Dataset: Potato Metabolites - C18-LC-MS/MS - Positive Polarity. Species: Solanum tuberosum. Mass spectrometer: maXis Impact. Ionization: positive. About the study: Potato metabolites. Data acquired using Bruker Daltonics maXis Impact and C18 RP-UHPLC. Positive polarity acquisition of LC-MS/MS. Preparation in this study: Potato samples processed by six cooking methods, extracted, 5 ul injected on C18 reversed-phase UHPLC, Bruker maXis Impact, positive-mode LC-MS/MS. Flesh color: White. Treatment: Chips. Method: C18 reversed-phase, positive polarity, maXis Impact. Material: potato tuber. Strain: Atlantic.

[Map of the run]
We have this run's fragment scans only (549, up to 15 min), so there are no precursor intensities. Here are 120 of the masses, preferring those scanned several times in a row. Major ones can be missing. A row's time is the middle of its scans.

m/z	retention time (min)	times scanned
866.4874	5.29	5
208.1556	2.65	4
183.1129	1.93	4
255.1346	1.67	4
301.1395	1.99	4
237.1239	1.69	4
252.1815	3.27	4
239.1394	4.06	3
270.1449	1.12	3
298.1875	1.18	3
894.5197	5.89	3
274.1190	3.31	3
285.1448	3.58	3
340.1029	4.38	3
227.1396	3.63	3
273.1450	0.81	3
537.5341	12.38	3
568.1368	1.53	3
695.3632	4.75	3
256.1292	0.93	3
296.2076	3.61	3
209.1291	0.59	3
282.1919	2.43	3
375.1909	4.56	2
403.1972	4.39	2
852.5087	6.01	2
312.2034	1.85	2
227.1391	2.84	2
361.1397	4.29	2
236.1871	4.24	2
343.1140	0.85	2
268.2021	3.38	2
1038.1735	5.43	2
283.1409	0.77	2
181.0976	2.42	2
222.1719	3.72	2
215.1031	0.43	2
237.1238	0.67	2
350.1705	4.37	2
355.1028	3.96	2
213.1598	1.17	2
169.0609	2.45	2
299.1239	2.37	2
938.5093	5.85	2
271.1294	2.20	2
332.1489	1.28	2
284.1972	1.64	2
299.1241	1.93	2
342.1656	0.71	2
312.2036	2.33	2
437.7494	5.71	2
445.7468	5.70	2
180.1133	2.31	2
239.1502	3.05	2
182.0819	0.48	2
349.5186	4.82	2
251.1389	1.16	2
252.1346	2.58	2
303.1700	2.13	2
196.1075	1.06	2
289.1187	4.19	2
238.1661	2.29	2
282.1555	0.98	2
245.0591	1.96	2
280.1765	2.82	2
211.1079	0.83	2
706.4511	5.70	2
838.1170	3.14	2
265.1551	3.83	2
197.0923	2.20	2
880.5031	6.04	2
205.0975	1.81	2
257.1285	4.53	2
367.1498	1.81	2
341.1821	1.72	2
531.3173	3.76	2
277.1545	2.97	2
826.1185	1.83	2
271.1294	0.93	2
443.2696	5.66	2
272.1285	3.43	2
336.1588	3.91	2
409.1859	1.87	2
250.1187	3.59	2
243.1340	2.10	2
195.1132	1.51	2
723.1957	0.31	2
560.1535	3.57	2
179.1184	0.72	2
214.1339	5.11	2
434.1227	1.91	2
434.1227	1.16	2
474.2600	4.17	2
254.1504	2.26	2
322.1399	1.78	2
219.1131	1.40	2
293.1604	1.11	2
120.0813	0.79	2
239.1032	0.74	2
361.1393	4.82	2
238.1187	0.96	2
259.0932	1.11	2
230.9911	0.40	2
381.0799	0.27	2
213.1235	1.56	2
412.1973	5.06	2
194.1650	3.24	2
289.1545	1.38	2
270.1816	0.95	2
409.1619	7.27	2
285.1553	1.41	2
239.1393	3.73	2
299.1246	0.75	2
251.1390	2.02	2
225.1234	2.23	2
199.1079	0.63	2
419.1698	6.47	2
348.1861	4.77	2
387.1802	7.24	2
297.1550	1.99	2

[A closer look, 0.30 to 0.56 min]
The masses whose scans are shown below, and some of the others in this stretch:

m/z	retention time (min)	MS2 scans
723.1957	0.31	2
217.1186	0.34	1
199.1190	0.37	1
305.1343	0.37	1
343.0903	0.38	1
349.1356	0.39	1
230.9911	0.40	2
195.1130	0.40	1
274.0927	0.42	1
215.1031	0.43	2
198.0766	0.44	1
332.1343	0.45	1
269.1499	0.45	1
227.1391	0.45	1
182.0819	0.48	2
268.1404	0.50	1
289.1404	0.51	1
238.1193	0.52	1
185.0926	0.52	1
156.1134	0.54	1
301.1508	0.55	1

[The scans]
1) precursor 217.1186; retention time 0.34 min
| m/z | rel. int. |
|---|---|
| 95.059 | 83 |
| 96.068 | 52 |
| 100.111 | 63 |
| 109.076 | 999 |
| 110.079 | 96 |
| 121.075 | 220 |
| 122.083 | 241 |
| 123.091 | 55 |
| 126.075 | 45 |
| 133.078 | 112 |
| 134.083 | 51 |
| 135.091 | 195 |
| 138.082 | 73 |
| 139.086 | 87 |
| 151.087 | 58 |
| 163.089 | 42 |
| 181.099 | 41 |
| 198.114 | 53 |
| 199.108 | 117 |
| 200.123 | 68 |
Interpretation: C9H17N2O4+; most likely C9H16N2O4 as [M+H]+. No structure assigned. Estimated probability 0.95.
Peak assignments: m/z 95.059 C5H7N2+; m/z 100.111 C6H14N+; m/z 109.076 C6H9N2+; m/z 122.083 C7H10N2+•; m/z 123.091 C7H11N2+ (C2H6O4 lost); m/z 135.091 C8H11N2+; m/z 139.086 C7H11N2O+ (C2H6O3 lost); m/z 151.087 C8H11N2O+; m/z 199.108 C9H15N2O3+ (H2O lost)

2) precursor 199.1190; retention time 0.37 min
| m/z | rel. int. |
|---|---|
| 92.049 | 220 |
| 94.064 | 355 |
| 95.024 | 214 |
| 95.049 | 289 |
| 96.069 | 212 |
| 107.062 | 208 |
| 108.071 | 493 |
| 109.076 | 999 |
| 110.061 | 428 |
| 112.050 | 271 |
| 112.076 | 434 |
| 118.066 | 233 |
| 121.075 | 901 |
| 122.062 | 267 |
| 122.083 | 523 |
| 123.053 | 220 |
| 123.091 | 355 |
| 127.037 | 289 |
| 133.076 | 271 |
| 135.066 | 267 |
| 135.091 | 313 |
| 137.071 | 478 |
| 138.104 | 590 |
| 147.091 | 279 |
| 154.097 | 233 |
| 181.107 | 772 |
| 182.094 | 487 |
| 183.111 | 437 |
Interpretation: C8H15N4O2+; most likely C8H14N4O2 as [M+H]+. No structure assigned. Estimated probability 0.81.
Peak assignments: m/z 92.049 C6H6N+; m/z 94.064 C6H8N+; m/z 95.024 C4H3N2O+; m/z 95.049 C6H7O+; m/z 109.076 C6H9N2+ (C2H6N2O2 lost); m/z 110.061 C6H8NO+ (C2H7N3O lost); m/z 112.050 C4H6N3O+ (C4H9NO lost); m/z 112.076 C6H10NO+ (C2H5N3O lost); m/z 121.075 C7H9N2+ (CH6N2O2 lost); m/z 122.083 C7H10N2+•; m/z 123.091 C7H11N2+ (CH4N2O2 lost); m/z 127.037 C4H5N3O2+•; m/z 135.066 C6H7N4+; m/z 137.071 C7H9N2O+ (CH6N2O lost); m/z 154.097 C7H12N3O+ (CH3NO lost); m/z 181.107 C8H13N4O+ (H2O lost)

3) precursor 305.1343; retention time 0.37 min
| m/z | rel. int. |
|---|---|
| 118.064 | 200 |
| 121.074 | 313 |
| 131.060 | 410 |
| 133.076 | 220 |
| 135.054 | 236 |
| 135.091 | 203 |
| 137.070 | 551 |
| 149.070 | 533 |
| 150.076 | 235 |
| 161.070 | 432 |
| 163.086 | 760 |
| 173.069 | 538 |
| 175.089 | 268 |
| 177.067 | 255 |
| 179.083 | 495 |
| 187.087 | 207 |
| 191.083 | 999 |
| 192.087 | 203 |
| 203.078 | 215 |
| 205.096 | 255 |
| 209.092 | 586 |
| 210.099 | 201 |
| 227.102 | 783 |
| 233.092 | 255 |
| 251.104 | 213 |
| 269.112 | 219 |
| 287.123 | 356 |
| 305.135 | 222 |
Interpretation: [M+H]+ of C12H20N2O7; probably Deoxyfructosazine, OCC(O)C(O)Cc1cnc(C(O)C(O)C(O)CO)cn1 or a near isomer. Estimated probability 0.72. Likely class: Diazines.
Possible structures for C12H20N2O7 [M+H]+ (probability): Deoxyfructosazine, OCC(O)C(O)Cc1cnc(C(O)C(O)C(O)CO)cn1, p=18%; OCC(O)C(O)Cc1cncc(C(O)C(O)C(O)CO)n1, p=12%; something else, p=70%
Peak assignments: m/z 118.064 C8H8N+; m/z 131.060 C8H7N2+; m/z 133.076 C8H9N2+; m/z 135.054 C7H7N2O+; m/z 135.091 C8H11N2+; m/z 137.070 C7H9N2O+; m/z 149.070 C8H9N2O+; m/z 161.070 C9H9N2O+; m/z 163.086 C9H11N2O+; m/z 177.067 C9H9N2O2+; m/z 179.083 C9H11N2O2+; m/z 187.087 C11H11N2O+; m/z 191.083 C10H11N2O2+; m/z 205.096 C11H13N2O2+; m/z 209.092 C10H13N2O3+; m/z 210.099 C10H14N2O3+•; m/z 227.102 C10H15N2O4+ (C2H6O3 lost); m/z 233.092 C12H13N2O3+; m/z 251.104 C12H15N2O4+ (3 H2O lost); m/z 269.112 C12H17N2O5+ (2 H2O lost); m/z 287.123 C12H19N2O6+ (H2O lost); m/z 305.135 C12H21N2O7+ precursor

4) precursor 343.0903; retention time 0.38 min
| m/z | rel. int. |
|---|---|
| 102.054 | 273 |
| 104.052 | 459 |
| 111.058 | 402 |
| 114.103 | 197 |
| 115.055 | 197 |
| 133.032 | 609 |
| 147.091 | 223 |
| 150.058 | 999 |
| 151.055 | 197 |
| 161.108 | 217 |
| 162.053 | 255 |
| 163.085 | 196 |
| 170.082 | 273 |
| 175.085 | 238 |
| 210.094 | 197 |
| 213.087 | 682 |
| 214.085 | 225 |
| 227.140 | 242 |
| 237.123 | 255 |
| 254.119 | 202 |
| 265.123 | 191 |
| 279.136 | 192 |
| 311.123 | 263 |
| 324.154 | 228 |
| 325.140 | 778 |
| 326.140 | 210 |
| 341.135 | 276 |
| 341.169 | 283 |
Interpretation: Appears at about the same time as scan 3, and together they fit one molecule, C12H20N2O7, as [M+H]+ there and [M+K]+ here. The ion is then C12H20KN2O7+.

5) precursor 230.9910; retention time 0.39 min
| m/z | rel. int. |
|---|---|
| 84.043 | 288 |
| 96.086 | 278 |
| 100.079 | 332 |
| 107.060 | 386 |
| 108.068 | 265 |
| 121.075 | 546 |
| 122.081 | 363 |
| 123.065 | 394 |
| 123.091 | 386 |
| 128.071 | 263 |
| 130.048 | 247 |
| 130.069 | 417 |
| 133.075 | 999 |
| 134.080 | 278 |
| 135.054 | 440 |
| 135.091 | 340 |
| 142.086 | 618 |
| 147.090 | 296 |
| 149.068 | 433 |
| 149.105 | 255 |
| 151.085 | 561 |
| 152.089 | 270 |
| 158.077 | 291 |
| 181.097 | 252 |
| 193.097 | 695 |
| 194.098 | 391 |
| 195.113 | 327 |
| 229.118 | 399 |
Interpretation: Formula: undetermined. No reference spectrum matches.

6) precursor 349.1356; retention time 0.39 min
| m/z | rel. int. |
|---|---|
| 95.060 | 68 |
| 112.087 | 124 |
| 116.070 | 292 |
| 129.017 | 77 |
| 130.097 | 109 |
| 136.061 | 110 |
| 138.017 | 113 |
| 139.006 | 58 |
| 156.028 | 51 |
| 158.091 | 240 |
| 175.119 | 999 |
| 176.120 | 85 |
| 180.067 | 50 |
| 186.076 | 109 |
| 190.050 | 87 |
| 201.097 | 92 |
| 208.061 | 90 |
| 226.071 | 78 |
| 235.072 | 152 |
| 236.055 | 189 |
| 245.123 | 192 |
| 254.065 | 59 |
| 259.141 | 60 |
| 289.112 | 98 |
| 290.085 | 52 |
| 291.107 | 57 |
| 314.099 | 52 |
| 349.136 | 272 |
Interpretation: C12H21N4O8+; most likely C12H20N4O8 as [M+H]+. No structure assigned. Estimated probability 0.90.
Possible structures for C12H20N4O8 [M+H]+ (probability): N=C(N)NCCCC(NC(=O)C(O)(CC(=O)O)CC(=O)O)C(=O)O, p=26%; N2-(2-Carboxymethyl-2-hydroxysuccinoyl)arginine, COC(=O)C(O)(CC(=O)O)C(=O)NC(CCCNC(=N)N)C(=O)O, p=6%; something else, p=68%
Peak assignments: m/z 95.060 C5H7N2+; m/z 112.087 C5H10N3+; m/z 116.070 C5H10NO2+; m/z 130.097 C5H12N3O+; m/z 136.061 C4H10NO4+; m/z 158.091 C6H12N3O2+; m/z 175.119 C6H15N4O2+; m/z 180.067 C9H10NO3+; m/z 186.076 C8H12NO4+; m/z 190.050 C10H8NO3+; m/z 201.097 C7H13N4O3+; m/z 208.061 C10H10NO4+; m/z 226.071 C10H12NO5+; m/z 235.072 C11H11N2O4+; m/z 236.055 C11H10NO5+; m/z 245.123 C9H17N4O4+; m/z 254.065 C11H12NO6+; m/z 259.141 C10H19N4O4+ (C2H2O4 lost); m/z 289.112 C10H17N4O6+ (C2H4O2 lost); m/z 314.099 C12H16N3O7+ (H2O + NH3 lost); m/z 349.136 C12H21N4O8+ precursor

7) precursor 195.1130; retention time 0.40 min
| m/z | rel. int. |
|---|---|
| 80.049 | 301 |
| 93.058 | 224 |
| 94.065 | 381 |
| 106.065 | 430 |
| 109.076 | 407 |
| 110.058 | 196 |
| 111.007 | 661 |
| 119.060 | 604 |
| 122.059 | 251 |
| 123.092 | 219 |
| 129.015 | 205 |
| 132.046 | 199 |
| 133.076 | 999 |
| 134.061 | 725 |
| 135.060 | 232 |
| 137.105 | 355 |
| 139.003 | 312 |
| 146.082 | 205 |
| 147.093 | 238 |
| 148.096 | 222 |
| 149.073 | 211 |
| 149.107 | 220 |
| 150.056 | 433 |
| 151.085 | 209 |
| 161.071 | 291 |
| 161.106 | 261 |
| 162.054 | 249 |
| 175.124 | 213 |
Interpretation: Ion formula probably C10H15N2O2+. Estimated probability 0.85.
Peak assignments: m/z 80.049 C5H6N+; m/z 93.058 C6H7N+•; m/z 94.065 C6H8N+; m/z 106.065 C7H8N+ (C3H7NO2 lost); m/z 109.076 C6H9N2+ (C4H6O2 lost); m/z 119.060 C7H7N2+ (C3H8O2 lost); m/z 122.059 C7H8NO+ (C3H7NO lost); m/z 123.092 C7H11N2+ (C3H4O2 lost); m/z 133.076 C8H9N2+ (C2H6O2 lost); m/z 134.061 C8H8NO+ (C2H7NO lost); m/z 149.107 C9H13N2+ (CH2O2 lost); m/z 150.056 C8H8NO2+ (C2H7N lost); m/z 161.071 C9H9N2O+

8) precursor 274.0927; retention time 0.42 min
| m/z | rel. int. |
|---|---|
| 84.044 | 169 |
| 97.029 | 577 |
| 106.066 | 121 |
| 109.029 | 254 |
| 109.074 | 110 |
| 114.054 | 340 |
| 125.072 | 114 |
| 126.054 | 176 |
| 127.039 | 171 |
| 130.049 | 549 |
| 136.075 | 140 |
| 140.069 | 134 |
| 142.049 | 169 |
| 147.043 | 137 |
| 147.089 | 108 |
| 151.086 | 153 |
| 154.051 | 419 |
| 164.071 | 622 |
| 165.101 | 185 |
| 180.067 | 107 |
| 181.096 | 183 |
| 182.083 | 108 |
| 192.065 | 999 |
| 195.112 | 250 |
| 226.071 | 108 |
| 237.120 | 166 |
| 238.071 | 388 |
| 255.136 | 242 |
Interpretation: C11H16NO7+; most likely C11H15NO7 as [M+H]+. No structure assigned. Estimated probability 0.71. Likely class: Carboxylic acids and derivatives.
Possible structures for C11H17NO8 [M+H-H2O]+ (probability): O=C(O)C1CCC(=O)N1CC1(O)OCC(O)C(O)C1O, p=8%; N-Fructosyl pyroglutamate, O=C(O)C1CCC(=O)N1CC1(O)OC(CO)C(O)C1O, p=7%; something else, p=85%
Peak assignments: m/z 84.044 C4H6NO+; m/z 97.029 C5H5O2+; m/z 109.029 C6H5O2+; m/z 114.054 C5H8NO2+; m/z 126.054 C6H8NO2+; m/z 127.039 C6H7O3+; m/z 130.049 C5H8NO3+; m/z 136.075 C8H10NO+; m/z 142.049 C6H8NO3+; m/z 147.043 C9H7O2+; m/z 154.051 C7H8NO3+; m/z 164.071 C9H10NO2+; m/z 192.065 C10H10NO3+; m/z 226.071 C10H12NO5+ (CH4O2 lost); m/z 238.071 C11H12NO5+ (2 H2O lost)

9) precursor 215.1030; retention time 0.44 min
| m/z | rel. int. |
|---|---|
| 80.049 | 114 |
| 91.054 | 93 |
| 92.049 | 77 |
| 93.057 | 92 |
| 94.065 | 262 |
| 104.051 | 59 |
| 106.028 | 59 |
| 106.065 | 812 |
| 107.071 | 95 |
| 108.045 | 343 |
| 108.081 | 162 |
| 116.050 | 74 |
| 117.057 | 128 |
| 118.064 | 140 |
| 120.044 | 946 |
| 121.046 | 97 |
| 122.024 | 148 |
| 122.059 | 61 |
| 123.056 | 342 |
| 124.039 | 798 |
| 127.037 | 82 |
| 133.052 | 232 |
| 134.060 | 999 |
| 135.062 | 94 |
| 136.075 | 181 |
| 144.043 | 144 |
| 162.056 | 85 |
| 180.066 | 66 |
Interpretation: C9H15N2O4+; most likely C9H14N2O4 as [M+H]+. No structure assigned. Estimated probability 0.99.
Peak assignments: m/z 80.049 C5H6N+; m/z 91.054 C7H7+; m/z 92.049 C6H6N+; m/z 94.065 C6H8N+; m/z 104.051 C7H6N+; m/z 106.028 C6H4NO+; m/z 106.065 C7H8N+; m/z 108.045 C6H6NO+; m/z 108.081 C7H10N+; m/z 116.050 C8H6N+; m/z 117.057 C8H7N+•; m/z 118.064 C8H8N+; m/z 120.044 C7H6NO+; m/z 122.024 C6H4NO2+; m/z 122.059 C7H8NO+ (C2H7NO3 lost); m/z 123.056 C6H7N2O+ (C3H8O3 lost); m/z 124.039 C6H6NO2+ (C3H9NO2 lost); m/z 133.052 C8H7NO+•; m/z 134.060 C8H8NO+; m/z 136.075 C8H10NO+ (CH5NO3 lost); m/z 162.056 C9H8NO2+ (2 H2O + NH3 lost); m/z 180.066 C9H10NO3+ (H2O + NH3 lost)

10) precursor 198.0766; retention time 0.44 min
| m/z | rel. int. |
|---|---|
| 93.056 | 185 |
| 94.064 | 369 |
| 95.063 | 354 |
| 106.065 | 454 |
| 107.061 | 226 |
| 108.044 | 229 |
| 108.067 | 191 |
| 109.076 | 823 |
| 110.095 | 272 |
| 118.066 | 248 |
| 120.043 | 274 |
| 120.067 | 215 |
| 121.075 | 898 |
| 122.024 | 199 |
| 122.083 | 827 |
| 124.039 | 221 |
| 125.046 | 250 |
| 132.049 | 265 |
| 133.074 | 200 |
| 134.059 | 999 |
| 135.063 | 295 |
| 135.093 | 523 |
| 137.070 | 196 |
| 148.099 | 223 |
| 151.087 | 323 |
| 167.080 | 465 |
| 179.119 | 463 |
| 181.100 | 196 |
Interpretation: Ion formula probably C9H12NO4+. A better scan would help confirm this. Much of the strong signal is not assigned to this ion.

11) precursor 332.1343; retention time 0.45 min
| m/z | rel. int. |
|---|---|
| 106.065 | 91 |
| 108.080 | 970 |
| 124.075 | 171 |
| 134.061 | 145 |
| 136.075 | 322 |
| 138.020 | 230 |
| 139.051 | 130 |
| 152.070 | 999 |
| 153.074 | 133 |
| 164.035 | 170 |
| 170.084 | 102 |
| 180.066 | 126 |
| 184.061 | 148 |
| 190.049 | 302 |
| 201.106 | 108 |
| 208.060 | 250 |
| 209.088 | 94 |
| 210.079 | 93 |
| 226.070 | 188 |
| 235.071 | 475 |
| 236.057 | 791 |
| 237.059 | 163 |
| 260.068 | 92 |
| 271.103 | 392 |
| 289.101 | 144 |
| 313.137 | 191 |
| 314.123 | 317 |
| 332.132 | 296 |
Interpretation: C14H22NO8+; most likely C14H21NO8 as [M+H]+. No structure assigned. Estimated probability 0.96.
Possible structures for C14H21NO8 [M+H]+ (probability): Cc1ncc(COCC2OC(O)C(O)C(O)C2O)c(CO)c1O, p=7%; Pyridoxine + O-Hex, Cc1ncc(COC2OC(CO)C(O)C(O)C2O)c(CO)c1O, p=4%; something else, p=89%
Peak assignments: m/z 106.065 C7H8N+; m/z 108.080 C7H10N+; m/z 124.075 C7H10NO+; m/z 134.061 C8H8NO+; m/z 136.075 C8H10NO+; m/z 152.070 C8H10NO2+; m/z 164.035 C8H6NO3+; m/z 180.066 C9H10NO3+; m/z 184.061 C8H10NO4+; m/z 226.070 C10H12NO5+; m/z 236.057 C11H10NO5+; m/z 271.103 C12H17NO6+•; m/z 314.123 C14H20NO7+ (H2O lost); m/z 332.132 C14H22NO8+ precursor

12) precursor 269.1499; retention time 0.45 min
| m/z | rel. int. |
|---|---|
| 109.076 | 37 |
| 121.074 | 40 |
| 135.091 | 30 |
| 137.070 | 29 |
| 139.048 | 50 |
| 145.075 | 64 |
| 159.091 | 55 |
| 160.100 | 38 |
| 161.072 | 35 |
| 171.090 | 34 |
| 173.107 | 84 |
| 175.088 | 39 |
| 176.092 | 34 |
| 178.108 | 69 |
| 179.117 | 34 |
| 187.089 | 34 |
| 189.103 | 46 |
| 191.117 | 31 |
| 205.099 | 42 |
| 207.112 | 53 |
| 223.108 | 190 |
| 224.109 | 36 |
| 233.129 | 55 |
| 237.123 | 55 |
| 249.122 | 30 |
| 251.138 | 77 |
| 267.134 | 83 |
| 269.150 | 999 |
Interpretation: C13H21N2O4+; most likely C13H20N2O4 as [M+H]+. No structure assigned. Estimated probability 0.86.
Peak assignments: m/z 109.076 C6H9N2+; m/z 135.091 C8H11N2+; m/z 137.070 C7H9N2O+; m/z 145.075 C9H9N2+; m/z 159.091 C10H11N2+; m/z 160.100 C10H12N2+•; m/z 171.090 C11H11N2+; m/z 173.107 C11H13N2+; m/z 176.092 C7H14NO4+ (C6H7N lost); m/z 178.108 C7H16NO4+ (C6H5N lost); m/z 179.117 C10H15N2O+ (C3H6O3 lost); m/z 189.103 C11H13N2O+; m/z 191.117 C11H15N2O+ (C2H6O3 lost); m/z 207.112 C11H15N2O2+ (C2H6O2 lost); m/z 223.108 C11H15N2O3+ (C2H6O lost); m/z 233.129 C13H17N2O2+ (2 H2O lost); m/z 237.123 C12H17N2O3+ (CH4O lost); m/z 251.138 C13H19N2O3+ (H2O lost); m/z 269.150 C13H21N2O4+ precursor

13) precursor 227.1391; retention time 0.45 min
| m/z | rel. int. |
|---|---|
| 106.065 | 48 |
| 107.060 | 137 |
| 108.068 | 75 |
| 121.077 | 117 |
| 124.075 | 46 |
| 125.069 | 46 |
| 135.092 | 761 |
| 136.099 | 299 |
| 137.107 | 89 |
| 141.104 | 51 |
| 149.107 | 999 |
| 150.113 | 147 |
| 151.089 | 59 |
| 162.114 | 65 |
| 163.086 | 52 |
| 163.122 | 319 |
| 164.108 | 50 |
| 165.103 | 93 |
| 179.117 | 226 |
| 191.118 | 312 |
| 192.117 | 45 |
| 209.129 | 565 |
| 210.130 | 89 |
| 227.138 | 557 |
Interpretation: C11H19N2O3+; most likely C11H18N2O3 as [M+H]+. No structure assigned. Estimated probability 0.99.
Peak assignments: m/z 106.065 C7H8N+; m/z 107.060 C6H7N2+; m/z 121.077 C7H9N2+; m/z 124.075 C7H10NO+; m/z 135.092 C8H11N2+ (C3H8O3 lost); m/z 136.099 C8H12N2+•; m/z 137.107 C8H13N2+ (C3H6O3 lost); m/z 149.107 C9H13N2+ (C2H6O3 lost); m/z 163.086 C9H11N2O+; m/z 163.122 C10H15N2+ (CH2O2 + H2O lost); m/z 165.103 C9H13N2O+ (C2H6O2 lost); m/z 179.117 C10H15N2O+ (CH4O2 lost); m/z 191.118 C11H15N2O+ (2 H2O lost); m/z 209.129 C11H17N2O2+ (H2O lost); m/z 227.138 C11H19N2O3+ precursor

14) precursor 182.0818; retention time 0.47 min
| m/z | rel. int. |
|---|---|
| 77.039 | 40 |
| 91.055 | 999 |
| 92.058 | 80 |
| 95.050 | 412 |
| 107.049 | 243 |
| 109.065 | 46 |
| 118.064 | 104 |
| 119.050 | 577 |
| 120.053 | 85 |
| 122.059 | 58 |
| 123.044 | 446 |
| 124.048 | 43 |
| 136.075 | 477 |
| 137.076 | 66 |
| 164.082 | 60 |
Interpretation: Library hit: Tyrosine; C9H11NO3; [M+H]+; NC(Cc1ccc(O)cc1)C(=O)O.
Peak assignments: m/z 77.039 C6H5+ phenyl; m/z 91.055 C7H7+ benzyl/tropylium; m/z 95.050 C6H7O+ from *c1ccc(O)cc1; m/z 107.049 C7H7O+ hydroxybenzyl; m/z 109.065 C7H9O+ from *Cc1ccc(O)cc1; m/z 119.050 C8H7O+ (CH5NO2 lost); m/z 123.044 C7H7O2+ (C2H5NO lost); m/z 136.075 C8H10NO+ tyrosine immonium

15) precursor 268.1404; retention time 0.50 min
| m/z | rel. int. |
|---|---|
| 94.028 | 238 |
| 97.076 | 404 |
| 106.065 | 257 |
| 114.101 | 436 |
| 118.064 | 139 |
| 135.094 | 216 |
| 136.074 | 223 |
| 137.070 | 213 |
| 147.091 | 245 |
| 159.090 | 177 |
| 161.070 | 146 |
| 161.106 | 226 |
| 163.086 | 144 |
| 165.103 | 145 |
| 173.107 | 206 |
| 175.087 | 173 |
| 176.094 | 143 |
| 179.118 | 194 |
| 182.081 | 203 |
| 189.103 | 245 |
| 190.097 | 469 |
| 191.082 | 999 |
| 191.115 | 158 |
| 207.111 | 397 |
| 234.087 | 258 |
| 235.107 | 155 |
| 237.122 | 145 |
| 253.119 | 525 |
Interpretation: Low-mass fragments fit 114.101 C5H12N3+, 106.065 C7H8N+, 97.076 C5H9N2+. Formula: undetermined. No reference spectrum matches.

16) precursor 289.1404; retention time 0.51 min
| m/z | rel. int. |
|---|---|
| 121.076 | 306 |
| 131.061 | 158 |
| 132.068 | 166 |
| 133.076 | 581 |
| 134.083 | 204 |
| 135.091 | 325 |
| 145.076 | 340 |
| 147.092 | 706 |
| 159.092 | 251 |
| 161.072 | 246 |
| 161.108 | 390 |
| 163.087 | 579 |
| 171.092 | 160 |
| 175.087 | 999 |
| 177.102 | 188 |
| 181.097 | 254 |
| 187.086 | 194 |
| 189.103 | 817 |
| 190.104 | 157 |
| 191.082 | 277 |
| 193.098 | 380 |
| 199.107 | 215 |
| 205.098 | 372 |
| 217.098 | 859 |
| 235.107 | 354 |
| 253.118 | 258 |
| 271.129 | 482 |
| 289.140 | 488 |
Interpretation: C12H21N2O6+; most likely C12H20N2O6 as [M+H]+. No structure assigned. Estimated probability 1.00.
Possible structures for C12H20N2O6 [M+H]+ (probability): 4-[6-(2,3,4-trihydroxybutyl)pyrazin-2-yl]butane-1,2,3-triol, OCC(O)C(O)Cc1cncc(CC(O)C(O)CO)n1, p=9%; 4-[5-(2,3,4-trihydroxybutyl)pyrazin-2-yl]butane-1,2,3-triol, OCC(O)C(O)Cc1cnc(CC(O)C(O)CO)cn1 (in silico), p=6%; something else, p=85%
Peak assignments: m/z 121.076 C7H9N2+; m/z 131.061 C8H7N2+; m/z 132.068 C8H8N2+•; m/z 133.076 C8H9N2+; m/z 134.083 C8H10N2+•; m/z 135.091 C8H11N2+; m/z 145.076 C9H9N2+; m/z 159.092 C10H11N2+; m/z 161.072 C9H9N2O+; m/z 161.108 C10H13N2+; m/z 163.087 C9H11N2O+; m/z 171.092 C11H11N2+; m/z 175.087 C10H11N2O+; m/z 177.102 C10H13N2O+; m/z 181.097 C9H13N2O2+; m/z 187.086 C11H11N2O+; m/z 189.103 C11H13N2O+; m/z 191.082 C10H11N2O2+; m/z 193.098 C10H13N2O2+; m/z 199.107 C9H15N2O3+ (C3H6O3 lost); m/z 205.098 C11H13N2O2+; m/z 217.098 C12H13N2O2+; m/z 235.107 C12H15N2O3+ (3 H2O lost); m/z 253.118 C12H17N2O4+ (2 H2O lost); m/z 271.129 C12H19N2O5+ (H2O lost); m/z 289.140 C12H21N2O6+ precursor

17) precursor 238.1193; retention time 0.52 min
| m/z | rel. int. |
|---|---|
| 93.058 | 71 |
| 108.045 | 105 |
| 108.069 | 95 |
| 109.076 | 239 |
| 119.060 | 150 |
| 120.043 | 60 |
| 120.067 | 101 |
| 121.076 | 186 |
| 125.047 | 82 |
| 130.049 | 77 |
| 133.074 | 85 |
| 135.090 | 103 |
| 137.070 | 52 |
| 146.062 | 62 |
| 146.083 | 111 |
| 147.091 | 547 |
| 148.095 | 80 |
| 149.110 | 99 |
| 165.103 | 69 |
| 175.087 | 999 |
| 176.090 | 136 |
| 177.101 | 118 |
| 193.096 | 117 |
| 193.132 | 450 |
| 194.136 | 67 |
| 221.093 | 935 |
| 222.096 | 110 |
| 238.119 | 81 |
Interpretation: Precursor loses NH3 to 221.093, C5H7NO3 to 109.076. Formula candidates: C11H16N3O3+ 0.85. If right, neutral C11H15N3O3, [M+H]+. Assuming C11H16N3O3+: fragments: 221.093 C11H13N2O3+, 193.096 C10H13N2O2+, 177.101 C10H13N2O+, 175.087 C10H11N2O+, 165.103 C9H13N2O+, 137.070 C7H9N2O+, 130.049 C5H8NO3+, 121.076 C7H9N2+, 120.067 C4H10NO3+, 120.043 C7H6NO+, 119.060 C7H7N2+, 109.076 C6H9N2+, 108.045 C6H6NO+. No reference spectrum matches.

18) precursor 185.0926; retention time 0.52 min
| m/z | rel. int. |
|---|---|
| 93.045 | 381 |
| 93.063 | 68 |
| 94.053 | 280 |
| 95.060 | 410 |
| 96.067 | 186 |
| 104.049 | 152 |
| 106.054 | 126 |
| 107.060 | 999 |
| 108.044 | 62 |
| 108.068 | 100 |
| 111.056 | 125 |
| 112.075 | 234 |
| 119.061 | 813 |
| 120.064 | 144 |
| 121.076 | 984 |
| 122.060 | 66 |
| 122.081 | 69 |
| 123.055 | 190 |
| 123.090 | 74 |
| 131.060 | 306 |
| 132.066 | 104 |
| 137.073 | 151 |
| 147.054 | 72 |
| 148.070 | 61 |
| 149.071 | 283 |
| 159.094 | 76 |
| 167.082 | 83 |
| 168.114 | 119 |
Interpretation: C8H13N2O3+; most likely C8H12N2O3 as [M+H]+. No structure assigned. Estimated probability 0.98. Likely class: Diazines.
Possible structures for C8H12N2O3 [M+H]+ (probability): 4-pyrazin-2-ylbutane-1,2,3-triol, OCC(O)C(O)Cc1cnccn1, p=49%; 3-[3-(hydroxymethyl)pyrazin-2-yl]propane-1,2-diol, OCc1nccnc1CC(O)CO, p=4%; something else, p=47%
Peak assignments: m/z 93.045 C5H5N2+ (C3H8O3 lost); m/z 94.053 C5H6N2+•; m/z 95.060 C5H7N2+ (C3H6O3 lost); m/z 104.049 C7H6N+; m/z 107.060 C6H7N2+ (C2H6O3 lost); m/z 108.044 C6H6NO+ (C2H7NO2 lost); m/z 108.068 C6H8N2+•; m/z 111.056 C5H7N2O+ (C3H6O2 lost); m/z 112.075 C6H10NO+ (C2H3NO2 lost); m/z 119.061 C7H7N2+; m/z 121.076 C7H9N2+ (CH2O2 + H2O lost); m/z 122.060 C7H8NO+ (CH5NO2 lost); m/z 123.055 C6H7N2O+ (C2H6O2 lost); m/z 131.060 C8H7N2+ (3 H2O lost); m/z 149.071 C8H9N2O+ (2 H2O lost); m/z 167.082 C8H11N2O2+ (H2O lost)

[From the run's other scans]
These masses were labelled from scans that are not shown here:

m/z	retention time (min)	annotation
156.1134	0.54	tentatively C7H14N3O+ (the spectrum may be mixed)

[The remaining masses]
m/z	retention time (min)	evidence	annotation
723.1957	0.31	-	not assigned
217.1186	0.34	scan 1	probably C9H16N2O4 [M+H]+
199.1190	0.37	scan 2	probably C8H14N4O2 [M+H]+
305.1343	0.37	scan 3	likely Deoxyfructosazine or an isomer, C12H20N2O7 [M+H]+
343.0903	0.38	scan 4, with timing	probably [M+K]+ of the molecule that gives 305.1343 (likely Deoxyfructosazine or an isomer)
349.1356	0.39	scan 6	probably C12H20N4O8 [M+H]+
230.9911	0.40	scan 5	not assigned
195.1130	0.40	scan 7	tentatively C10H15N2O2+
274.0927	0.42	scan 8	probably C11H15NO7 [M+H]+
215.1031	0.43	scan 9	probably C9H14N2O4 [M+H]+
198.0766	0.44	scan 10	tentatively C9H12NO4+ (the spectrum may be mixed)
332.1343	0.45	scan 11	probably C14H21NO8 [M+H]+
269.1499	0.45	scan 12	probably C13H20N2O4 [M+H]+
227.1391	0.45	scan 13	probably C11H18N2O3 [M+H]+
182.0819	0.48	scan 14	putatively Tyrosine, C9H11NO3 [M+H]+
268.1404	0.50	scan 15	not assigned
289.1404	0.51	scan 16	probably C12H20N2O6 [M+H]+
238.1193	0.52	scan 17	not assigned
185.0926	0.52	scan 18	probably C8H12N2O3 [M+H]+
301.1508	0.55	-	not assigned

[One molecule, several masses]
- At 0.37 min, 2 masses probably come from one molecule, likely Deoxyfructosazine or an isomer (C12H20N2O7): 305.1343 [M+H]+ and 343.0903 [M+K]+.